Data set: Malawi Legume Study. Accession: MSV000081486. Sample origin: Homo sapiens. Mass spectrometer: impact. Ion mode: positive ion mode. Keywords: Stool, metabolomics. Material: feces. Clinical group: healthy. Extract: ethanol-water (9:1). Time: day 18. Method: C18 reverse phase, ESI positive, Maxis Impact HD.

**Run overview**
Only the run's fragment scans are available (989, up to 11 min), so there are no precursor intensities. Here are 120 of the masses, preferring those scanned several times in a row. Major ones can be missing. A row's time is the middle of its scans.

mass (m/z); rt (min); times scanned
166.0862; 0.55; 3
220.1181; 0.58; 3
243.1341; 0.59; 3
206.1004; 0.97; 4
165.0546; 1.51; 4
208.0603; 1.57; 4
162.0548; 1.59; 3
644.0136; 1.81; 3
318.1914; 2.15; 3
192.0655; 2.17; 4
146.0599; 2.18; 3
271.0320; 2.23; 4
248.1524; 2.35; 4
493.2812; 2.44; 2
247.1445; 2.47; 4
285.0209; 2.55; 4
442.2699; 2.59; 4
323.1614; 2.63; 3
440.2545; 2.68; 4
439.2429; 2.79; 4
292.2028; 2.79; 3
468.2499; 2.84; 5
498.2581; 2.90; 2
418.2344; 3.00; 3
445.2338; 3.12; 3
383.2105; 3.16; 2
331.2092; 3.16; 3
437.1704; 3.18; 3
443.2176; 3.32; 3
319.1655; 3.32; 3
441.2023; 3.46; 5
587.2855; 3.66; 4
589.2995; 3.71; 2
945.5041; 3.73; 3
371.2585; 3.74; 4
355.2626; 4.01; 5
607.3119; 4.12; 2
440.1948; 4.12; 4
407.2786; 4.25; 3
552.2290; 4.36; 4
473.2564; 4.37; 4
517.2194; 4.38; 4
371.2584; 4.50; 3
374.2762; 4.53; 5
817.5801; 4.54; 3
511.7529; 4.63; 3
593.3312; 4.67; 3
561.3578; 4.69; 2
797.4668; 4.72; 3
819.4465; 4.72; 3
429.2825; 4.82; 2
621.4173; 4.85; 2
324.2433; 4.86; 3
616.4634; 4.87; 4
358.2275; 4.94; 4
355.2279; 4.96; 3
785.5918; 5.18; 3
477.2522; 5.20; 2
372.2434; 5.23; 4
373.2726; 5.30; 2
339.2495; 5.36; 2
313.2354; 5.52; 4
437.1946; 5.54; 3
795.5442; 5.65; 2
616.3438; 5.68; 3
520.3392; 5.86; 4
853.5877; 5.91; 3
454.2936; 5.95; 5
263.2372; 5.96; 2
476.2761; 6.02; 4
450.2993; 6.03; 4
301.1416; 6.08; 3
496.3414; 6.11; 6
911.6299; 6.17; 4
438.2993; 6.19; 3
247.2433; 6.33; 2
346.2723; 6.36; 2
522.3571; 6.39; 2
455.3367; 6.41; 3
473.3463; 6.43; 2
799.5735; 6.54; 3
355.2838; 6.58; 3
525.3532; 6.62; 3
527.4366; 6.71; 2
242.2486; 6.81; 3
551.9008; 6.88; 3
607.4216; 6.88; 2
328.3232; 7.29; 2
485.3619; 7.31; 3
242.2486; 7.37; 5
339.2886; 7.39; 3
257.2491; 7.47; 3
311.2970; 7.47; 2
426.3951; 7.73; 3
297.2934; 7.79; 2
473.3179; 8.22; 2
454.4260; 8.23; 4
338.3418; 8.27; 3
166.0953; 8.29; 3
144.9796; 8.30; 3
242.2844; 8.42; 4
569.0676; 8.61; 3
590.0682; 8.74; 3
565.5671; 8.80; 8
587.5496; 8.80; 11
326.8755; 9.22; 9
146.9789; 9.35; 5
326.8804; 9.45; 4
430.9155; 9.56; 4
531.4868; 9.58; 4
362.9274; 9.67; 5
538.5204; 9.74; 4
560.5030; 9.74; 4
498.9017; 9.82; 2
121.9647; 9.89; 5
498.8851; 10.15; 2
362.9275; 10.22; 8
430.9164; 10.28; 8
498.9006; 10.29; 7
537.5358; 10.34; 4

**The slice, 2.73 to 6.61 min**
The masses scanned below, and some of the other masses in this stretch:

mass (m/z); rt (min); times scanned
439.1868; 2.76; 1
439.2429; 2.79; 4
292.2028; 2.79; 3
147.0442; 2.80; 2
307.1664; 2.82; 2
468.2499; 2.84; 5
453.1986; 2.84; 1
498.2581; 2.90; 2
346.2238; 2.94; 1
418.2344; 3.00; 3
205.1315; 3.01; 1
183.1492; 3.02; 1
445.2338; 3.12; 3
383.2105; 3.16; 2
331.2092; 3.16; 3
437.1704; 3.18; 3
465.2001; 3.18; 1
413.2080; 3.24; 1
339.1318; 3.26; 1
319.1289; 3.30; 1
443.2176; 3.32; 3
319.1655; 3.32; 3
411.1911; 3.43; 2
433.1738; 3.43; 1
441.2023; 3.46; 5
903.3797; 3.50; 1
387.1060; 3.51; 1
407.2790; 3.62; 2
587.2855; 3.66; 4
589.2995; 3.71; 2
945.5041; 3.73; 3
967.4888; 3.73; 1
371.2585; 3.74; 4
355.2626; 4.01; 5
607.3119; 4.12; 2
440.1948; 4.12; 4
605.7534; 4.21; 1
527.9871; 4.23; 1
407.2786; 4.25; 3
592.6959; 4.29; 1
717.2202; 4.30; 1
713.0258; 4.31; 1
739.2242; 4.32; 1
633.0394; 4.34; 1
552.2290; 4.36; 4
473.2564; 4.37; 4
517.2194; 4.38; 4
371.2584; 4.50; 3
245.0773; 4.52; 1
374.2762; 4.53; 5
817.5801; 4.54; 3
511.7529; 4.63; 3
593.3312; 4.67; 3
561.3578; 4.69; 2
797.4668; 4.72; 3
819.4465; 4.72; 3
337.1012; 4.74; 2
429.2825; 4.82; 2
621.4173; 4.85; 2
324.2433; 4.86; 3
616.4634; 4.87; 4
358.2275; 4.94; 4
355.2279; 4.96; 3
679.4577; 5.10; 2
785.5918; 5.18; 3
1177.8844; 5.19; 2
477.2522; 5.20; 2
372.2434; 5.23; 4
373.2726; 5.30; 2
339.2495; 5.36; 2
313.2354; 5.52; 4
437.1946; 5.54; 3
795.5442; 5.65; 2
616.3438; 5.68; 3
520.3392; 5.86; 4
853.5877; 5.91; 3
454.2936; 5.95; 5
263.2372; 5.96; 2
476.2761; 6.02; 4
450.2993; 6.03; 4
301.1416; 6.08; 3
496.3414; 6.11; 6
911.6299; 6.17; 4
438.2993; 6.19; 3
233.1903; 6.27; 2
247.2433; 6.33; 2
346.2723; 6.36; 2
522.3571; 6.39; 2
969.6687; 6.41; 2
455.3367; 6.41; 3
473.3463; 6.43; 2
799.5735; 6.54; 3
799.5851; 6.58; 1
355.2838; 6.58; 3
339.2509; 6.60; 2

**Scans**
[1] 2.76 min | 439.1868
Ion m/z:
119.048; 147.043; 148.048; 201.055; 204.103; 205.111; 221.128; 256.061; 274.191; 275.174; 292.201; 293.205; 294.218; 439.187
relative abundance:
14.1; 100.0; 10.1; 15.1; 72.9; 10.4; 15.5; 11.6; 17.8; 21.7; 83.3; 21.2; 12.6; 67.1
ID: Tentative composition C24H27N2O6+. This scan alone may not settle the call. Confidence 0.74.
Peaks:
  m/z 439.187 C24H27N2O6+ precursor
  m/z 275.174 C16H23N2O2+
  m/z 256.061 C14H10NO4+
  m/z 221.128 C12H17N2O2+
  m/z 204.103 C12H14NO2+
  m/z 201.055 C12H9O3+
  m/z 147.043 C9H7O2+
  m/z 119.048 C8H7O+

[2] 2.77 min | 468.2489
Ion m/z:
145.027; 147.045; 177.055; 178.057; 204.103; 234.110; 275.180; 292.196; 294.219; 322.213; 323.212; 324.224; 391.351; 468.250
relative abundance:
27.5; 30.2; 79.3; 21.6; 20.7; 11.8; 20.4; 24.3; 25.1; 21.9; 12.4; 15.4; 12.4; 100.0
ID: Tentatively COc1cc(C=CC(=O)NCCCCNCCCNC(=O)C=Cc2ccc(O)cc2)ccc1O or a related isomer (C26H33N3O5, [M+H]+). Confidence 0.51.
Ranked candidates for C26H33N3O5 [M+H]+:
  COc1cc(C=CC(=O)NCCCCNCCCNC(=O)C=Cc2ccc(O)cc2)ccc1O, p=0.17
  COc1cc(C=CC(=O)NCCCNCCCCNC(=O)C=Cc2ccc(O)cc2)ccc1O, p=0.10
  COc1cc(C=CC(=O)N(CCCN)CCCCNC(=O)C=Cc2ccc(O)cc2)ccc1O, p=0.06
  COc1cc(C=CC(=O)NCCCCN(CCCN)C(=O)C=Cc2ccc(O)cc2)ccc1O, p=0.06
  COc1cc(C=CC(=O)N(CCCCN)CCCNC(=O)C=Cc2ccc(O)cc2)ccc1O, p=0.06
  not listed, p=0.55
Peaks:
  m/z 468.250 C26H34N3O5+ precursor
  m/z 323.212 C21H27N2O+
  m/z 322.213 C17H28N3O3+
  m/z 294.219 C16H28N3O2+
  m/z 275.180 C21H23+
  m/z 234.110 C8H16N3O5+
  m/z 204.103 C12H14NO2+
  m/z 177.055 C10H9O3+
  m/z 147.045 C9H7O2+

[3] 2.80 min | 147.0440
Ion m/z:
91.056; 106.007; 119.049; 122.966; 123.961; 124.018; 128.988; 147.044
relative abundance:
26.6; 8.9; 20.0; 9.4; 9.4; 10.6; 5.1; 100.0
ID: Composition C9H7O2+; not identified further. Possibly formed in the source.

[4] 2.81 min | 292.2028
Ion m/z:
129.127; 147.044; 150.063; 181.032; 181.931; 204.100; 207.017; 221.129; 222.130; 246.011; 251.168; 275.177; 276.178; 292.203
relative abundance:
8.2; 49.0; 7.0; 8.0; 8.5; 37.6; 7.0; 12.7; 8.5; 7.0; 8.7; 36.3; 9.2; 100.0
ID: Tentative composition C16H26N3O2+. Possibly formed in the source.

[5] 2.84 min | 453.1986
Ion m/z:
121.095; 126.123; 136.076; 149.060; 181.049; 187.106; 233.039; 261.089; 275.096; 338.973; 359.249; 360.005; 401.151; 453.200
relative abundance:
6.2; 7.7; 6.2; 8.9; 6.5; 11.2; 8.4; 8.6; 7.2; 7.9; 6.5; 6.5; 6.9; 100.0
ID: Tentative composition C23H30N2NaO6+. Another ion of the same compound would help confirm this.

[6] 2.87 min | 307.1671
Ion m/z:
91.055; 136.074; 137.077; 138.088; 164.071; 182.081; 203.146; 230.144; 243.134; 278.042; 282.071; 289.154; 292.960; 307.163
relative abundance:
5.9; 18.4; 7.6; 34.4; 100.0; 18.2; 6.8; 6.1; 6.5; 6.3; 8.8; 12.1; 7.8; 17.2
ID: C16H23N2O4+; most likely C16H22N2O4 as [M+H]+. No structure assigned. This scan alone may not settle the call. Confidence 0.76.
Peaks:
  m/z 307.163 C16H23N2O4+ precursor
  m/z 289.154 C16H21N2O3+
  m/z 243.134 C11H19N2O4+
  m/z 182.081 C9H12NO3+
  m/z 164.071 C9H10NO2+
  m/z 91.055 C7H7+

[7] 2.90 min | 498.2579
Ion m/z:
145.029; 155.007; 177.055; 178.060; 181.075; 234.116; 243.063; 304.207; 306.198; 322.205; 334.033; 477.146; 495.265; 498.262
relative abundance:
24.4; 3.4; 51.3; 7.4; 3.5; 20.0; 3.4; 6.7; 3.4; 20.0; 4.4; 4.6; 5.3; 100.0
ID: [M+H]+ of C27H35N3O6; probably Di-feruloyl-spermidine, COc1cc(C=CC(=O)NCCCCNCCCNC(=O)C=Cc2ccc(O)c(OC)c2)ccc1O or a near isomer. This scan alone may not settle the call. Confidence 0.76.
Ranked candidates for C27H35N3O6 [M+H]+:
  Di-feruloyl-spermidine, COc1cc(C=CC(=O)NCCCCNCCCNC(=O)C=Cc2ccc(O)c(OC)c2)ccc1O, p=0.35
  COc1cc(C=CC(=O)NCCCN(CCCCN)C(=O)C=Cc2ccc(O)c(OC)c2)ccc1O, p=0.11
  COc1cc(C=CC(=O)NCCCCN(CCCN)C(=O)C=Cc2ccc(O)c(OC)c2)ccc1O, p=0.10
  COc1cc(C=CC(=O)N(CCCCNCCCN)C(=O)C=Cc2ccc(O)c(OC)c2)ccc1O, p=0.09
  not listed, p=0.35
Peaks:
  m/z 498.262 C27H36N3O6+ precursor
  m/z 306.198 C20H24N3+
  m/z 304.207 C22H26N+
  m/z 243.063 C9H11N2O6+
  m/z 177.055 C10H9O3+
  m/z 145.029 C9H5O2+

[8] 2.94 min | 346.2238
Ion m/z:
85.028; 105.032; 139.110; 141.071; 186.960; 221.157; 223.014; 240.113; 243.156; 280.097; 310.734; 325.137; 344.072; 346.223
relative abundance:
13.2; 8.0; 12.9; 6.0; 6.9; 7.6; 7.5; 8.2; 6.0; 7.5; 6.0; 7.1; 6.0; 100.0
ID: Tentative composition C17H32NO6+. This scan alone may not settle the call.

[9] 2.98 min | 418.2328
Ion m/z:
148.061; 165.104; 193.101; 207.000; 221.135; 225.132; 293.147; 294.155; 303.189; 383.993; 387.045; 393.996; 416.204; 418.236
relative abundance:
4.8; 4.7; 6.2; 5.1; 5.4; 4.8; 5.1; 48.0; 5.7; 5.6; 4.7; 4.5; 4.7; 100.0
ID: Tentative composition C23H28N7O+. This scan alone may not settle the call.

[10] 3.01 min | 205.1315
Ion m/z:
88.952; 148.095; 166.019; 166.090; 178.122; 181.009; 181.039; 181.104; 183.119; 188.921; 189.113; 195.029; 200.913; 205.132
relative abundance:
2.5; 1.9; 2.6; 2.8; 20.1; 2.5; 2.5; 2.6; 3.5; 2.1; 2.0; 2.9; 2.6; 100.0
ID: Composition C10H18N2NaO+; not identified further. This scan alone may not settle the call.

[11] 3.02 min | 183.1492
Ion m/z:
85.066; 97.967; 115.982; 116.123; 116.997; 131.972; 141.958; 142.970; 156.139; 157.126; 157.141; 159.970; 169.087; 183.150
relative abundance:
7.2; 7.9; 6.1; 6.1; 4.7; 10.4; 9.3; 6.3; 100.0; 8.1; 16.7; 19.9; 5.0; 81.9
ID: C10H19N2O+; most likely C10H18N2O as [M+H]+. No structure assigned. Confidence 0.89.
Peaks:
  m/z 183.150 C10H19N2O+ precursor
  m/z 156.139 C9H18NO+
  m/z 85.066 C5H9O+

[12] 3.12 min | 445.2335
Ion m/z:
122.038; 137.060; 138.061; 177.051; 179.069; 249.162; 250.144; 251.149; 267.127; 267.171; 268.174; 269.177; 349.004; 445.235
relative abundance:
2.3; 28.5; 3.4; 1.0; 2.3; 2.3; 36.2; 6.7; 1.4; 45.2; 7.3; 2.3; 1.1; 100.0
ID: [M+H]+ of C24H32N2O6; best candidate, uncertain: JBIR-94, COc1cc(CCC(=O)NCCCCNC(=O)CCc2ccc(O)c(OC)c2)ccc1O. Confidence 0.65. Class: Phenols.
Ranked candidates for C24H32N2O6 [M+H]+:
  JBIR-94, COc1cc(CCC(=O)NCCCCNC(=O)CCc2ccc(O)c(OC)c2)ccc1O, p=0.65
  not listed, p=0.35
Peaks:
  m/z 445.235 C24H33N2O6+ precursor
  m/z 267.171 C14H23N2O3+
  m/z 250.144 C14H20NO3+
  m/z 249.162 C14H21N2O2+
  m/z 179.069 C10H11O3+
  m/z 137.060 C8H9O2+

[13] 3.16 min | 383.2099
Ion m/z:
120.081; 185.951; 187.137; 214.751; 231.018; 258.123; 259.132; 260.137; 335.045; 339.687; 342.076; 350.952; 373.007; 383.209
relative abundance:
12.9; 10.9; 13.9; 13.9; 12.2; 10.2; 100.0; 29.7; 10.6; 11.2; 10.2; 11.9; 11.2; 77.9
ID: Small ions: 120.081 C8H10N+.

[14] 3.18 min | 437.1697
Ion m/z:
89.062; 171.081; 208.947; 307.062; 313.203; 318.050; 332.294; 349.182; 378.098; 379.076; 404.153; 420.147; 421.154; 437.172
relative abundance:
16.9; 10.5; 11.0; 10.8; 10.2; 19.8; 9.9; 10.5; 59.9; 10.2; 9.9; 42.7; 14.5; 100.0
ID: Tentative composition C24H25N2O6+. This scan alone may not settle the call.

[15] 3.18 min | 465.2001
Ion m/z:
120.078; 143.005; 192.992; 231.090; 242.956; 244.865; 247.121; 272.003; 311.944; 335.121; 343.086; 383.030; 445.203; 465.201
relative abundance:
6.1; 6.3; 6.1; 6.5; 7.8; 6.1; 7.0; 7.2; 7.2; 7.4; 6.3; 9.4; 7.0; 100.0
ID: Tentative composition C24H30N2NaO6+. Another ion of the same compound would help confirm this.

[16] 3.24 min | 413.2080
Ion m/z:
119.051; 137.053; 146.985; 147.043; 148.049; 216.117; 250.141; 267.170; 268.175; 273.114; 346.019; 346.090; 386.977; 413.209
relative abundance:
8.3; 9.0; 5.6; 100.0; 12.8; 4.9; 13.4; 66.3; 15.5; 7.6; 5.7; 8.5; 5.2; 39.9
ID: C23H29N2O5+; most likely C23H28N2O5 as [M+H]+. No structure assigned. Confidence 0.74.
Peaks:
  m/z 413.209 C23H29N2O5+ precursor
  m/z 273.114 C16H17O4+
  m/z 267.170 C14H23N2O3+
  m/z 147.043 C9H7O2+

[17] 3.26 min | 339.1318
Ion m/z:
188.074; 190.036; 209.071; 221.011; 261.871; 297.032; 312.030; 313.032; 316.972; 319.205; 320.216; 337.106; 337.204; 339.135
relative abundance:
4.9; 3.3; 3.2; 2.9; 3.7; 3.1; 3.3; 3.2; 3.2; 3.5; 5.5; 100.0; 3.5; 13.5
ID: Composition C17H20N2NaO4+; not identified further. Another ion of the same compound would help confirm this. Much of the strong signal is not assigned to this ion.

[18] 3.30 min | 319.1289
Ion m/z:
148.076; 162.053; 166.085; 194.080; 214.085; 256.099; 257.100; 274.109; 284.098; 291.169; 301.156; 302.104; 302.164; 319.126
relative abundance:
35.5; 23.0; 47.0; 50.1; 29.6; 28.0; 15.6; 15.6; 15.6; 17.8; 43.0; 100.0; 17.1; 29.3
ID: Tentative composition C16H19N2O5+. Confidence 0.68.
Peaks:
  m/z 319.126 C16H19N2O5+ precursor
  m/z 302.104 C16H16NO5+
  m/z 274.109 C15H16NO4+
  m/z 214.085 C13H12NO2+
  m/z 194.080 C10H12NO3+
  m/z 166.085 C9H12NO2+
  m/z 148.076 C9H10NO+

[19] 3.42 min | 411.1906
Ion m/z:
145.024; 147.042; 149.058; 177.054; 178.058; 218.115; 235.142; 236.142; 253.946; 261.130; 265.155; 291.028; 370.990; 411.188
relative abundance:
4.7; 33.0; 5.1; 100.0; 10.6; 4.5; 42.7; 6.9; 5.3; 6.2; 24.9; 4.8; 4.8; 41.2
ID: [M+H]+ of C23H26N2O5; best candidate, uncertain: COc1cc(C=CC(=O)NCCCCNC(=O)C=Cc2ccc(O)cc2)ccc1O. Confidence 0.69. Class: Cinnamic acids and derivatives.
Ranked candidates for C23H26N2O5 [M+H]+:
  COc1cc(C=CC(=O)NCCCCNC(=O)C=Cc2ccc(O)cc2)ccc1O, p=0.69
  Coumaroyl feruloylputrescine, COc1cc(C=CC(=O)N(CCCCN)C(=O)C=Cc2ccc(O)cc2)ccc1O, p=0.04
  not listed, p=0.27
Peaks:
  m/z 411.188 C23H27N2O5+ precursor
  m/z 265.155 C14H21N2O3+
  m/z 261.130 C19H17O+
  m/z 236.142 C17H18N+
  m/z 177.054 C10H9O3+
  m/z 145.024 C4H5N2O4+

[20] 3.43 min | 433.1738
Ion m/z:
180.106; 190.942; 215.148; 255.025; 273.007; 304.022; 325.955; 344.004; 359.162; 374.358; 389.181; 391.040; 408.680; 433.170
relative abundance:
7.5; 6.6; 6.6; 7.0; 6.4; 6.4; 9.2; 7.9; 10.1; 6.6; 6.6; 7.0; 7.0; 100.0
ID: Comes out with scan 19, and together they fit one molecule, C23H26N2O5, as [M+H]+ there and [M+Na]+ here. So this ion is probably C23H26N2NaO5+.

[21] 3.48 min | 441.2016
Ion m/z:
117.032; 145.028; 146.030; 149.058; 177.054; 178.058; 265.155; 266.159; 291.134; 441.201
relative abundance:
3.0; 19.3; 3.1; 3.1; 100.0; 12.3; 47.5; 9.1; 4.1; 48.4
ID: [M+H]+, C24H28N2O6, COc1cc(C=CC(=O)NCCCCNC(=O)C=Cc2ccc(O)c(OC)c2)ccc1O, Diferuloyl putrescine [level 2].
Peaks:
  m/z 441.201 C24H29N2O6+ precursor
  m/z 291.134 C15H19N2O4+
  m/z 265.155 C14H21N2O3+
  m/z 177.054 C10H9O3+ feruloyl acylium
  m/z 145.028 C9H5O2+

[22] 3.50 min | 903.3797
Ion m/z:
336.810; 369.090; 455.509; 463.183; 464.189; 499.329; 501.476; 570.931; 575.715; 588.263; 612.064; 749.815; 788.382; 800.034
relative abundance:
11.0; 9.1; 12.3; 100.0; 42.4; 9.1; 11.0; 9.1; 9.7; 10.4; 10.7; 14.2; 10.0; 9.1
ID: Appears at about the same time as scan 21, and together they fit one molecule, C24H28N2O6, as [M+H]+ there and [2M+Na]+ here. Without that clue: Tentative composition C50H48N12NaO4+. Confidence 0.58.

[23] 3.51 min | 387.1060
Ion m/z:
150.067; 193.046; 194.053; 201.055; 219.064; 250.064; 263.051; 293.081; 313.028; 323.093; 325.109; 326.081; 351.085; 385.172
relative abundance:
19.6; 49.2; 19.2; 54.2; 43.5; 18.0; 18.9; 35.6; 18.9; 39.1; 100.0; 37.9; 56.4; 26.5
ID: [M+H]+ of C20H18O8; best candidate, uncertain: DCA-CC, COc1cc(C2Oc3c(OC)cc(C=CC(=O)O)cc3C2C(=O)O)ccc1O. Confidence 0.60. Class: 2-arylbenzofuran flavonoids.
Ranked candidates for C20H18O8 [M+H]+:
  DCA-CC, COc1cc(C2Oc3c(OC)cc(C=CC(=O)O)cc3C2C(=O)O)ccc1O, p=0.60
  not listed, p=0.40
Peaks:
  m/z 351.085 C20H15O6+
  m/z 325.109 C19H17O5+
  m/z 323.093 C19H15O5+
  m/z 293.081 C18H13O4+
  m/z 219.064 C12H11O4+
  m/z 201.055 C12H9O3+

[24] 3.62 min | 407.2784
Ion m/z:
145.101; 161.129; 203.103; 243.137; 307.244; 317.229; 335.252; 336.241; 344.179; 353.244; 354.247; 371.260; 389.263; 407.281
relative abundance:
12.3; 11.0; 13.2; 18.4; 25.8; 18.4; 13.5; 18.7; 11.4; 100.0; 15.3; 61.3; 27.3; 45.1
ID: Composition C24H39O5+; not identified further.

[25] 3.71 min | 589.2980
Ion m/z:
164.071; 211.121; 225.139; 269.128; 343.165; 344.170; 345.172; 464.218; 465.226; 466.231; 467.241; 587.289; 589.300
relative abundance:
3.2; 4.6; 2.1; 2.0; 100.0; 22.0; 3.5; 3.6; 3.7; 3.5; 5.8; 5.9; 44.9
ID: C33H39N4O6+; most likely C33H38N4O6 as [M+H]+. No structure assigned. What was isolated is the M+2 isotope of that ion. Confidence 0.75.

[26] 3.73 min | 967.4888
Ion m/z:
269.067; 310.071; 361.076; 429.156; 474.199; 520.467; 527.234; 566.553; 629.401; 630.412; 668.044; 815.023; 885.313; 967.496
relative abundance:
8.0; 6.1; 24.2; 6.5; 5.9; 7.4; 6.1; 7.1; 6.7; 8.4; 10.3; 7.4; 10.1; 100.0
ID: Tentative composition C47H76NaO19+. Confidence 0.61.
Ranked candidates for C47H76O19 [M+Na]+:
  Kudzusaponin SA2, CC1(C)CC2C3=CCC4C5(C)CCC(OC6OC(C(=O)O)C(O)C(O)C6OC6OC(CO)C(O)C(O)C6O)C(C)(CO)C5CCC4(C)C3(C)CCC2(C)C(OC2OCC(O)C(O)C2O)C1O, p=0.15
  CC1(C)CCC2(C(=O)O)CCC3(C)C(=CCC4C5(C)CC(O)C(OC6OCC(O)C(OC7OC(CO)C(O)C(OC8OC(CO)C(O)C(O)C8O)C7O)C6O)C(C)(CO)C5CCC43C)C2C1, p=0.03
  not listed, p=0.82
Peaks:
  m/z 967.496 C47H76NaO19+ precursor
  m/z 269.067 C12H13O7+

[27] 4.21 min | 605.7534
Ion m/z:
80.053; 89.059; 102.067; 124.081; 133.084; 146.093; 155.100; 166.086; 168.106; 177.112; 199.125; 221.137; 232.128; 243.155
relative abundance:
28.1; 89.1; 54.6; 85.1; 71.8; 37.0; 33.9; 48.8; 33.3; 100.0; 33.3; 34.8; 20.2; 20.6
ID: Small ions: 89.059 C4H9O2+. Commonly read as 89.059 (polyethylene glycol unit), though other structures fit.

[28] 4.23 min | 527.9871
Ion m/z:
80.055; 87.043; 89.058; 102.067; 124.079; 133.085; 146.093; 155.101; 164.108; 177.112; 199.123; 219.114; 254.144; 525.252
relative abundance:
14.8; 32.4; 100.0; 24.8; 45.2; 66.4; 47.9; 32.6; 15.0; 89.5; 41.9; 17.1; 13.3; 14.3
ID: Small ions: 164.108 C10H14NO+, 87.043 C4H7O2+.

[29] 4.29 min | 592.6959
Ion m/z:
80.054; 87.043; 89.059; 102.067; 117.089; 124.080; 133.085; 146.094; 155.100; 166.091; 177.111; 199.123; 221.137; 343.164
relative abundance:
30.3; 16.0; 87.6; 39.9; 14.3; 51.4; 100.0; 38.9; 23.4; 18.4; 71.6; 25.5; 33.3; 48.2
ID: Small ions: 89.059 C4H9O2+, 87.043 C4H7O2+. Commonly read as 89.059 (polyethylene glycol unit), though other structures fit.

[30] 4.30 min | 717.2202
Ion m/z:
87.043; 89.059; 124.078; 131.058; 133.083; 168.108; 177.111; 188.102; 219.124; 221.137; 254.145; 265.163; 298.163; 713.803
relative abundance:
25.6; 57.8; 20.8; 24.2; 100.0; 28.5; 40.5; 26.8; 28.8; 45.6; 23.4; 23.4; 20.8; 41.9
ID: Small ions: 89.059 C4H9O2+, 87.043 C4H7O2+. Commonly read as 89.059 (polyethylene glycol unit), though other structures fit.

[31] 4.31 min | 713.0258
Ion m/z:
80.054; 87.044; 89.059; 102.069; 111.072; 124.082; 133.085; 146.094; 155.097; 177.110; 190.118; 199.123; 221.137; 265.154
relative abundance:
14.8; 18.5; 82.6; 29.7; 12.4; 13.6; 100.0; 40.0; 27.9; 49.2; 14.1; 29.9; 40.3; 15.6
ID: Small ions: 89.059 C4H9O2+, 87.044 C4H7O2+. Commonly read as 89.059 (polyethylene glycol unit), though other structures fit.

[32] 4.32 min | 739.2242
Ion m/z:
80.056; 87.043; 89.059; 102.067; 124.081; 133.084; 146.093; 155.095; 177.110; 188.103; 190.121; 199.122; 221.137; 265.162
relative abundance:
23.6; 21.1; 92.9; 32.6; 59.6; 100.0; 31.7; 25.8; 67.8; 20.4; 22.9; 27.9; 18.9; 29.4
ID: Small ions: 89.059 C4H9O2+, 87.043 C4H7O2+. Commonly read as 89.059 (polyethylene glycol unit), though other structures fit.

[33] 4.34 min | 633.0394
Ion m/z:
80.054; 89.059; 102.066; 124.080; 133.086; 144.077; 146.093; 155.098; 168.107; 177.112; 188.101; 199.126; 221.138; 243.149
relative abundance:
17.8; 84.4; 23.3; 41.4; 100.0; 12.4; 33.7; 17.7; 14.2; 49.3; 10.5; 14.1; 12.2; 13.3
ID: Small ions: 89.059 C4H9O2+. Commonly read as 89.059 (polyethylene glycol unit), though other structures fit.

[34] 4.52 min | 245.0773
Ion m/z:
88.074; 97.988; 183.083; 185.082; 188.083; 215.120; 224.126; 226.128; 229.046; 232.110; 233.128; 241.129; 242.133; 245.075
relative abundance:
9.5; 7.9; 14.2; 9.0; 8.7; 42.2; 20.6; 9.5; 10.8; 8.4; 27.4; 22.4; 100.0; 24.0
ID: Unknown.

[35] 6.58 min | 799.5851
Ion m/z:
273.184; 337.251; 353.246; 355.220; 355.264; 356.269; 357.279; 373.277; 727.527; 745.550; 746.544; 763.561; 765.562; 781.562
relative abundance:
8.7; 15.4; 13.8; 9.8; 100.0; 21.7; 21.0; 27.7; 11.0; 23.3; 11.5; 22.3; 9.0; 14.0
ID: Losses from the precursor: 2 H2O to 763.561, 3 H2O to 745.550.

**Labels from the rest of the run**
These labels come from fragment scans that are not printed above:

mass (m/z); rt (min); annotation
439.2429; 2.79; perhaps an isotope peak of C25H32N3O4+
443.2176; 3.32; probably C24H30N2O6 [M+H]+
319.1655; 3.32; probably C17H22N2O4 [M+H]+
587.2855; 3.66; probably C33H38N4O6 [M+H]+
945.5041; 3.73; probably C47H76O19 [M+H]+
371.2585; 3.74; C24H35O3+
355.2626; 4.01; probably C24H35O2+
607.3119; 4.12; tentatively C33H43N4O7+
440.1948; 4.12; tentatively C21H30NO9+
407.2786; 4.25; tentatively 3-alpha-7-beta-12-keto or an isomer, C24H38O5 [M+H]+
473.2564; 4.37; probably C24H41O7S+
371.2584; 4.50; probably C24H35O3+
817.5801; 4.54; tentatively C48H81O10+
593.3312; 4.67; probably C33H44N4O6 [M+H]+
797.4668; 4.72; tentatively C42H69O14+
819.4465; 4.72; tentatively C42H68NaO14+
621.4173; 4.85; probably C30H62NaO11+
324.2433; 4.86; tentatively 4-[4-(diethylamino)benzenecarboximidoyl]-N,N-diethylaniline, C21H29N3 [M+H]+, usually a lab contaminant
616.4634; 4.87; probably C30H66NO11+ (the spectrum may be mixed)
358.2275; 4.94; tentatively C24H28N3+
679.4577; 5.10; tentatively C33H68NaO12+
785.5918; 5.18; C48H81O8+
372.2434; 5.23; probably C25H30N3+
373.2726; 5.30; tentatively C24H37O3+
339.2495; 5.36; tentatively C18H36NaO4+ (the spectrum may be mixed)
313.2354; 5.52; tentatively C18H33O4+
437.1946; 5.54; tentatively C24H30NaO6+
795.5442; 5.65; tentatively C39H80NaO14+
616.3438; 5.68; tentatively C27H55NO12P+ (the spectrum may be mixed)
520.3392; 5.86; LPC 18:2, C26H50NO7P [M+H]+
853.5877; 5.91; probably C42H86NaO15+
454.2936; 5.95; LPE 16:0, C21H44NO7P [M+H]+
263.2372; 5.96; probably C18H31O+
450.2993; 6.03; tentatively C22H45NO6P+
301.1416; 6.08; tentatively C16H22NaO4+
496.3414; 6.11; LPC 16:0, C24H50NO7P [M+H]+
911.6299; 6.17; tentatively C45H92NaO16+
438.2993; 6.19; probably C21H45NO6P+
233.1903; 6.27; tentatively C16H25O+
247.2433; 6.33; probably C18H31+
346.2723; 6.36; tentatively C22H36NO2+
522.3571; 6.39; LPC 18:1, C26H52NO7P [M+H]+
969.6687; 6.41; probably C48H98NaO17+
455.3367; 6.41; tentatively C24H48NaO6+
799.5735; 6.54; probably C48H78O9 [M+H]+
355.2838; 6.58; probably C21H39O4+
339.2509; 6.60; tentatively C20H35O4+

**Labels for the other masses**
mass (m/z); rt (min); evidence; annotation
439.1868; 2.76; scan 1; tentatively C24H27N2O6+
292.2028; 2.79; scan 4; tentatively C16H26N3O2+
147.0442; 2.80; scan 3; probably C9H7O2+
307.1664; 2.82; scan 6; probably C16H22N2O4 [M+H]+
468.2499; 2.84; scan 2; tentatively COc1cc(C=CC(=O)NCCCCNCCCNC(=O)C=Cc2ccc(O)cc2)ccc1O or an isomer, C26H33N3O5 [M+H]+
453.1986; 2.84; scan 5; tentatively C23H30N2NaO6+
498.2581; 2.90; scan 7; likely Di-feruloyl-spermidine or an isomer, C27H35N3O6 [M+H]+
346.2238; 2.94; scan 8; tentatively C17H32NO6+
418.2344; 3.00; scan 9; tentatively C23H28N7O+
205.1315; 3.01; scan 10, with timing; probably [M+Na]+ of the molecule that gives 183.1492 (C10H18N2O)
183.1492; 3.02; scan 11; probably C10H18N2O [M+H]+
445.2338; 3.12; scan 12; tentatively JBIR-94, C24H32N2O6 [M+H]+
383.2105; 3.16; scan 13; unlabelled
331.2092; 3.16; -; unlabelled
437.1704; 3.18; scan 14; tentatively C24H25N2O6+
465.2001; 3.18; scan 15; tentatively C24H30N2NaO6+
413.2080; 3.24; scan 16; probably C23H28N2O5 [M+H]+
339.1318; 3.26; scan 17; probably C17H20N2NaO4+ (the spectrum may be mixed)
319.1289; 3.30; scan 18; tentatively C16H19N2O5+
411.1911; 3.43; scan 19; tentatively COc1cc(C=CC(=O)NCCCCNC(=O)C=Cc2ccc(O)cc2)ccc1O, C23H26N2O5 [M+H]+
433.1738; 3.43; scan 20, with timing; probably [M+Na]+ of the molecule that gives 411.1911 (C23H26N2O5)
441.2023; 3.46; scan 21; putatively Diferuloyl putrescine, C24H28N2O6 [M+H]+
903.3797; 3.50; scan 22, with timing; tentatively C50H48N12NaO4+, though it may just be [2M+Na]+ of the molecule that gives 441.2023 (putatively Diferuloyl putrescine)
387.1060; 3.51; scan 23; tentatively DCA-CC, C20H18O8 [M+H]+
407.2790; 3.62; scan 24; probably C24H39O5+
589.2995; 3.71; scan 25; perhaps an isotope peak of C33H39N4O6+
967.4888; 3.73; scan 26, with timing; probably [M+Na]+ of the molecule that gives 945.5041 (C47H76O19)
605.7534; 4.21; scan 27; unlabelled
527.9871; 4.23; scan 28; unlabelled
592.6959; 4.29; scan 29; unlabelled
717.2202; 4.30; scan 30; unlabelled
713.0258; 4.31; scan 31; unlabelled
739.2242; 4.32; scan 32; unlabelled
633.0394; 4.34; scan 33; unlabelled
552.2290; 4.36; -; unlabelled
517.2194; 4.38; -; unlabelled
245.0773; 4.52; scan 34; unlabelled
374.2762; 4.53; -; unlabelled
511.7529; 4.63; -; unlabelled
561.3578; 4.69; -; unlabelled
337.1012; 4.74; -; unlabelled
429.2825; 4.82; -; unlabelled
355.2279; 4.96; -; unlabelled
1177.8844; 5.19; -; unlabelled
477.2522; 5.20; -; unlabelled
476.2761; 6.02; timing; probably [M+Na]+ of the molecule that gives 454.2936 (LPE 16:0)
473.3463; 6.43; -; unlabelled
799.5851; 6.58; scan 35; unlabelled

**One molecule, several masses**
- At 3.02 min, 2 masses probably come from one molecule, C10H18N2O: 183.1492 [M+H]+ and 205.1315 [M+Na]+.
- At 3.43 min, 2 masses probably come from one molecule, tentatively COc1cc(C=CC(=O)NCCCCNC(=O)C=Cc2ccc(O)cc2)ccc1O (C23H26N2O5): 411.1911 [M+H]+ and 433.1738 [M+Na]+.
- At 3.73 min, 2 masses probably come from one molecule, C47H76O19: 945.5041 [M+H]+ and 967.4888 [M+Na]+.
- At 5.95 min, 2 masses probably come from one molecule, LPE 16:0 (C21H44NO7P): 454.2936 [M+H]+ and 476.2761 [M+Na]+.